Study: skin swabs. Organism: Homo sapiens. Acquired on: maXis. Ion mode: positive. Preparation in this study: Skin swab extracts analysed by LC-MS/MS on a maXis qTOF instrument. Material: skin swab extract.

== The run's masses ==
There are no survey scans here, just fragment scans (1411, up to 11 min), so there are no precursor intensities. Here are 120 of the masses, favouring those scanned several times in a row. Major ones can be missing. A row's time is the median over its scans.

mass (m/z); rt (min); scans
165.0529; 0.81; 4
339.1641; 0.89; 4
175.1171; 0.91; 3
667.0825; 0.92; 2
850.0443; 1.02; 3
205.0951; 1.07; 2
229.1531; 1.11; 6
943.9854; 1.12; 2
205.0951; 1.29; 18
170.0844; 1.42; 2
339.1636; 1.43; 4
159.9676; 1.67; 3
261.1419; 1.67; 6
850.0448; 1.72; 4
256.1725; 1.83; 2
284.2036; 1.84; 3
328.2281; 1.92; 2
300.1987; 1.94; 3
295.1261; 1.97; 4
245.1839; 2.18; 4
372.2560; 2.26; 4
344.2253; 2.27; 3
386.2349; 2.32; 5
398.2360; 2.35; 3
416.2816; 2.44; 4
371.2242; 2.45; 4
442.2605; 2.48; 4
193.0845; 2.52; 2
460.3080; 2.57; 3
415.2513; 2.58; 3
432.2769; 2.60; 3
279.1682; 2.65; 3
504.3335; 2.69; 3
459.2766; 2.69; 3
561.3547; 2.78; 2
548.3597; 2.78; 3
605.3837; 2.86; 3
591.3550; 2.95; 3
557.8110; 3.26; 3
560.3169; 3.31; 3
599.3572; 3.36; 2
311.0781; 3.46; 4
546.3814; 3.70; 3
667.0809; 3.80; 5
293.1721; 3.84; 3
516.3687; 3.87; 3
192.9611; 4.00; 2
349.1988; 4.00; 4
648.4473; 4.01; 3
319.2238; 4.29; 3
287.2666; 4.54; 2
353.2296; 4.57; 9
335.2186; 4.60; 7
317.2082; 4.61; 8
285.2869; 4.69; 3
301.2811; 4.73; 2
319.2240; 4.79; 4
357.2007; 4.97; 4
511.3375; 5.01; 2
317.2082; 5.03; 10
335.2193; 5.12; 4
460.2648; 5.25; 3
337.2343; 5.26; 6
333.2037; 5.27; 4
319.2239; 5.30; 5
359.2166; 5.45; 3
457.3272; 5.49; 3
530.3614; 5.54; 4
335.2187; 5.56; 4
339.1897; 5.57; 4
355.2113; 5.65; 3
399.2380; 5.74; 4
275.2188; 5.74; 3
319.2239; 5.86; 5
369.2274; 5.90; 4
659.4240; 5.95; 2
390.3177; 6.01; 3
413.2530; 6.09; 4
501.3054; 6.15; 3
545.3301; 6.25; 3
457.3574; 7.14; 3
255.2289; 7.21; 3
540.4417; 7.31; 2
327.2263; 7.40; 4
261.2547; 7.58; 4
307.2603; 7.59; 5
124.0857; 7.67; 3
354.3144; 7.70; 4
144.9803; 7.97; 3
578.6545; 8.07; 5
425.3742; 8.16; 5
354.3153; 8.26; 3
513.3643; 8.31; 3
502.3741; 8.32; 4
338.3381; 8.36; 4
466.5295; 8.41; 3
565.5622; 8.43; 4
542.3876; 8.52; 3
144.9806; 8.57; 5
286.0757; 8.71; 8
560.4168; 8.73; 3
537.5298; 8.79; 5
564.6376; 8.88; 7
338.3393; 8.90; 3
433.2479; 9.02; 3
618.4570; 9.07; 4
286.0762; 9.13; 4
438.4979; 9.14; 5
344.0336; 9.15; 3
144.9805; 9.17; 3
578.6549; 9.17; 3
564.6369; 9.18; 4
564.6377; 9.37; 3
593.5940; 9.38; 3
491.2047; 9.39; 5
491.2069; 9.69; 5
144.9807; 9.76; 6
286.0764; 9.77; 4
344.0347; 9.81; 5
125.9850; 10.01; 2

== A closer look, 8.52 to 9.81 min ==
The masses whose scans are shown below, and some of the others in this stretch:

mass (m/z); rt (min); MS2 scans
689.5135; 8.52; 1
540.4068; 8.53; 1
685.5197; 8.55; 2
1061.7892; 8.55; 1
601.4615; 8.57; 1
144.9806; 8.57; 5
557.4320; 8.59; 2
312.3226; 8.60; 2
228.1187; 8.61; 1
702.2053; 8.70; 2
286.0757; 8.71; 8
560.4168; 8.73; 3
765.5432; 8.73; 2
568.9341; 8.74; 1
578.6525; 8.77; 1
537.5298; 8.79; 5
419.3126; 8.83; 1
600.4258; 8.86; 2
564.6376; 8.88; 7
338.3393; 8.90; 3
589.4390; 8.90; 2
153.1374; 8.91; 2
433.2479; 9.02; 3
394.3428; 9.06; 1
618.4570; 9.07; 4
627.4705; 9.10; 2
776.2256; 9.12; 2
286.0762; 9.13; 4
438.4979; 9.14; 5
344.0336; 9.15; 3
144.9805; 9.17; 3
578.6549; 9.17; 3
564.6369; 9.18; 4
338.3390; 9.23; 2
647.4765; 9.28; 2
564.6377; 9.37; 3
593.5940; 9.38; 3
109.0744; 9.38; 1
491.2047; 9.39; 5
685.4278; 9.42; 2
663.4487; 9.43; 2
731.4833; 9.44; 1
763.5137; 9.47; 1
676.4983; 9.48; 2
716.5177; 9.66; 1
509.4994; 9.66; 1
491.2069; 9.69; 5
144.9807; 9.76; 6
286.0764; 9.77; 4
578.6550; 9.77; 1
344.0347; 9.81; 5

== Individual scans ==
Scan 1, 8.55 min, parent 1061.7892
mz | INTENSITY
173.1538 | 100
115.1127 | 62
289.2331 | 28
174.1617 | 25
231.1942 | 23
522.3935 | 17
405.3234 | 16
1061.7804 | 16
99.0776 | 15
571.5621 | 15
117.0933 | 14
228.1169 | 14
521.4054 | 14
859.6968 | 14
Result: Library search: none. Formula: undetermined. By mass alone: 174.1617 C8H20N3O+.

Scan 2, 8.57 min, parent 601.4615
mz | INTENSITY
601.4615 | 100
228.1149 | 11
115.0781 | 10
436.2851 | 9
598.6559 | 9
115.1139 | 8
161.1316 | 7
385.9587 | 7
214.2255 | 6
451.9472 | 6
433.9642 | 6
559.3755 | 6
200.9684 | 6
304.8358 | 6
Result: Ion formula C32H66NaO8+; adduct and structure open. Another ion of the same compound would help confirm this.

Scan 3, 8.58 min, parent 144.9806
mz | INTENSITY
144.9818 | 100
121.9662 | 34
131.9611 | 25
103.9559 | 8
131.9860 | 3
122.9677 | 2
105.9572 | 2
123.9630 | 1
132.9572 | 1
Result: Reads as inorganic or metal-containing ion. Estimated probability 0.80.

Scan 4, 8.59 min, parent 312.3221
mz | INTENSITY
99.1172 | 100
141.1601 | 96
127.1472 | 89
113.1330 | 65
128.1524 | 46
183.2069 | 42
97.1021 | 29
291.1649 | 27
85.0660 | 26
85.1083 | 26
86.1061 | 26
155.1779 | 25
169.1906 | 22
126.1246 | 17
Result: Best ion formula, uncertain: C20H42NO+. A better scan would help confirm this.

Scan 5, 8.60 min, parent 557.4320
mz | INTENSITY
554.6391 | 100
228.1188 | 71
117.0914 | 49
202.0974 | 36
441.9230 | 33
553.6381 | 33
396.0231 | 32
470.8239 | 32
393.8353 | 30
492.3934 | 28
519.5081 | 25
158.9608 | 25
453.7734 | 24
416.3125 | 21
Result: Best ion formula, uncertain: C30H62NaO7+. Another ion of the same compound would help confirm this. Some main peaks are unassigned, so the spectrum may be mixed.

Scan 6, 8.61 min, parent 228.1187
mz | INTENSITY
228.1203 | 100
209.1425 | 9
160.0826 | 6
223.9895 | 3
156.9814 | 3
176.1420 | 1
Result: Ion formula C9H19NNaO4+; adduct and structure open. Another ion of the same compound would help confirm this.

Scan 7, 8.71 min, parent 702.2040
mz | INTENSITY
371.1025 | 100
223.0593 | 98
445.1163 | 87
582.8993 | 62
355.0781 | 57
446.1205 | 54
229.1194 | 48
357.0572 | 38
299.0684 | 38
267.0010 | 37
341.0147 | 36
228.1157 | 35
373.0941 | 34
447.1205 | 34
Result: Reads as siloxane background ion. A better scan would help confirm this. Estimated probability 0.93.

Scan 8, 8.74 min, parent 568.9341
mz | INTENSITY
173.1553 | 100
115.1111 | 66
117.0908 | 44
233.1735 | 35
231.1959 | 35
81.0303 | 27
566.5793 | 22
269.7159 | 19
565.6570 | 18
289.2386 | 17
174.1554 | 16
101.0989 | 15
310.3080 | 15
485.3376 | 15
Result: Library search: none. Formula: undetermined. By mass alone: 173.1553 C10H21O2+.

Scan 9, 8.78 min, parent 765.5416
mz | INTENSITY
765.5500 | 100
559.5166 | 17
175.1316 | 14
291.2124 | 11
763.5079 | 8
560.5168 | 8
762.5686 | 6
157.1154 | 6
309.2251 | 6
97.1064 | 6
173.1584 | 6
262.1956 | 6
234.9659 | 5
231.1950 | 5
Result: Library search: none. Formula: undetermined.

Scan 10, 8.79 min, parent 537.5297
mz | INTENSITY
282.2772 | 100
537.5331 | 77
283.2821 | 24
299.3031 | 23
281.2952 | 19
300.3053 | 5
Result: [M+H]+ of C34H68N2O2; a weak lead is N-[2-(hexadecanoylamino)ethyl]hexadecanamide, CCCCCCCCCCCCCCCC(=O)NCCNC(=O)CCCCCCCCCCCCCCC or something close to it. Estimated probability 0.67. Class: Fatty Acyls.

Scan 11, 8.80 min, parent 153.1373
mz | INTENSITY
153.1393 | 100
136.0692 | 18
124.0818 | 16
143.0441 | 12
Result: Best ion formula, uncertain: C9H17N2+. A better scan would help confirm this.

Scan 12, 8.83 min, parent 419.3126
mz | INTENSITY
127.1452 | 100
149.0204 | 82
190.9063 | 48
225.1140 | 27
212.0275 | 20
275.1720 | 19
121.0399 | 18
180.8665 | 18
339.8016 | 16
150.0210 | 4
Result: Ion formula C26H43O4+; adduct and structure open. A better scan would help confirm this. Some main peaks are unassigned, so the spectrum may be mixed.

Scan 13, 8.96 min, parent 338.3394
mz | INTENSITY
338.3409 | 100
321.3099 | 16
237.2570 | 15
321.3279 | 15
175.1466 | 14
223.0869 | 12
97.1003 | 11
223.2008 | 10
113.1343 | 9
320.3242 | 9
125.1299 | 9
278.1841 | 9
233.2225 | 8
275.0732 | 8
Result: Best ion formula, uncertain: C22H44NO+. A better scan would help confirm this.

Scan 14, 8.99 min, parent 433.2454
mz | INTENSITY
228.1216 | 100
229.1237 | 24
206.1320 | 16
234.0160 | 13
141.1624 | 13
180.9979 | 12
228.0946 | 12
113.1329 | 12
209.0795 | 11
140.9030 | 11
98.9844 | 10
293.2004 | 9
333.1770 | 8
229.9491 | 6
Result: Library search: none. Formula: undetermined. By mass alone: 141.1624 C10H21+, 113.1329 C8H17+.

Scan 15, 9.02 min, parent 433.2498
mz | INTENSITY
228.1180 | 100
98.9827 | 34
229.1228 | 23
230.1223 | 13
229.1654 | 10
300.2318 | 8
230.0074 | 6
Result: Best ion formula, uncertain: C18H38N2NaO8+. Another ion of the same compound would help confirm this. Estimated probability 0.55.

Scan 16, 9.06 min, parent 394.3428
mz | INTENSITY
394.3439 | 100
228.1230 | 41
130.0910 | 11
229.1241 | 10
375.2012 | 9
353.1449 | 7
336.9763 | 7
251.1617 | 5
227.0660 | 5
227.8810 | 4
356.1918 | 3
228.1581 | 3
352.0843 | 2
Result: Best ion formula, uncertain: C28H44N+. A better scan would help confirm this.

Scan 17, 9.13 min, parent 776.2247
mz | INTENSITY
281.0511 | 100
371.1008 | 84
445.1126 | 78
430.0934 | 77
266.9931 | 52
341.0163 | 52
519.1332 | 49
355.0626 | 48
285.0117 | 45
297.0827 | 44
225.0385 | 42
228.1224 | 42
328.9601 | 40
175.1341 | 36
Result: Reads as siloxane background ion. A better scan would help confirm this. Estimated probability 0.90.

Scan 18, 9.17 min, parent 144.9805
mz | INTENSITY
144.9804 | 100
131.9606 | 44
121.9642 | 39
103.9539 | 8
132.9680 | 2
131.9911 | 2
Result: Likely iron adduct ion: FeC3H7NO2+. A better scan would help confirm this. Estimated probability 0.89.

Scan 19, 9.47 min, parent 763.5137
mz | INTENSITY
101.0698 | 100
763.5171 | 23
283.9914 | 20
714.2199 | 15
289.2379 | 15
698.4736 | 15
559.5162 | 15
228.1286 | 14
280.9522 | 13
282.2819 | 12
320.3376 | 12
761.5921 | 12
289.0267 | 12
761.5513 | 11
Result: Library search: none. Formula: undetermined. By mass alone: 101.0698 C4H9N2O+.

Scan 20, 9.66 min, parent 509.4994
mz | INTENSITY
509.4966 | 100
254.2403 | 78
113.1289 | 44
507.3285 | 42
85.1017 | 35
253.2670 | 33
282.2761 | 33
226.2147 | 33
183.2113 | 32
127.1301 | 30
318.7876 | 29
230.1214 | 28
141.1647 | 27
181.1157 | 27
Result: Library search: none. Formula: undetermined. By mass alone: 141.1647 C10H21+, 85.1017 C6H13+.

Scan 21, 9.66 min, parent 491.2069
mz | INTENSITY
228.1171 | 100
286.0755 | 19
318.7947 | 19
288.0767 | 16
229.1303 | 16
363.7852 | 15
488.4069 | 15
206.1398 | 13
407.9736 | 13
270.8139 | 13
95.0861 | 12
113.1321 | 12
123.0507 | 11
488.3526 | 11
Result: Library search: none. Formula: undetermined. By mass alone: 113.1321 C8H17+, 95.0861 C7H11+.

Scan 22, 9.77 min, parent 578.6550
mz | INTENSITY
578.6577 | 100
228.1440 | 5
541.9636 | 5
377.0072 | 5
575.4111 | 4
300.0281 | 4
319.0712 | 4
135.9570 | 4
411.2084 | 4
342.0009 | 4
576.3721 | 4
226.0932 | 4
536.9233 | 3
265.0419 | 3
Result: Best ion formula, uncertain: C40H84N+. A better scan would help confirm this.

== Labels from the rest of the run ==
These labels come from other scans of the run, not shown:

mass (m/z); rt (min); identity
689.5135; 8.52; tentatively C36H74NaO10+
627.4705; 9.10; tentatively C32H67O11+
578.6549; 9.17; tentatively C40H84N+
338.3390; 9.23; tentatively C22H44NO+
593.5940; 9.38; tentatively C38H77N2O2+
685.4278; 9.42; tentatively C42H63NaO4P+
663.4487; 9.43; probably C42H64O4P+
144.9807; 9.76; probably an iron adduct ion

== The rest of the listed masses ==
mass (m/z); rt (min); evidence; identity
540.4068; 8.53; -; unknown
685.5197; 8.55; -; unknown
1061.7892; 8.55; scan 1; unknown
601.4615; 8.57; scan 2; probably C32H66NaO8+
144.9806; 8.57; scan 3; probably an inorganic or metal-containing ion
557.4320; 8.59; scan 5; tentatively C30H62NaO7+ (the spectrum may be mixed)
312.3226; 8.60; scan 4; tentatively C20H42NO+
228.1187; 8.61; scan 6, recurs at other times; probably C9H19NNaO4+ (perhaps background, or a peak's tail)
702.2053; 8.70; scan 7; probably a siloxane background ion
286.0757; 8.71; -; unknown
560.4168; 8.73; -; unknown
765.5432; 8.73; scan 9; unknown
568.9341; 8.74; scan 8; unknown
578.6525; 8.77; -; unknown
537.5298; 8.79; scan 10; tentatively N-[2-(hexadecanoylamino)ethyl]hexadecanamide or an isomer, C34H68N2O2 [M+H]+, usually a lab contaminant
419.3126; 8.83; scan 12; probably C26H43O4+ (the spectrum may be mixed)
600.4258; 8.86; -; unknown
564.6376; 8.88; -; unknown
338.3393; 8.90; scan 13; tentatively C22H44NO+
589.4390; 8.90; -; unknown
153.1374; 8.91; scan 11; tentatively C9H17N2+
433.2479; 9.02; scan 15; tentatively C18H38N2NaO8+
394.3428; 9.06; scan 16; tentatively C28H44N+
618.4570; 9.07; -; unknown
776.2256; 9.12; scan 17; probably a siloxane background ion
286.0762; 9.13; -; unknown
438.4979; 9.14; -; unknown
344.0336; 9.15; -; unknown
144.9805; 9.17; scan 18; probably an iron adduct ion
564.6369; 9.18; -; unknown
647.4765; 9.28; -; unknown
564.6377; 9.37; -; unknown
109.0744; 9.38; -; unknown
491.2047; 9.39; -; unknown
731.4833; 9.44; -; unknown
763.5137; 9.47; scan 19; unknown
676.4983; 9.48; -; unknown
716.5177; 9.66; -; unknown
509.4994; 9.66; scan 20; unknown
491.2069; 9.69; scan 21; unknown
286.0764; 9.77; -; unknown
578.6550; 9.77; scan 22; tentatively C40H84N+
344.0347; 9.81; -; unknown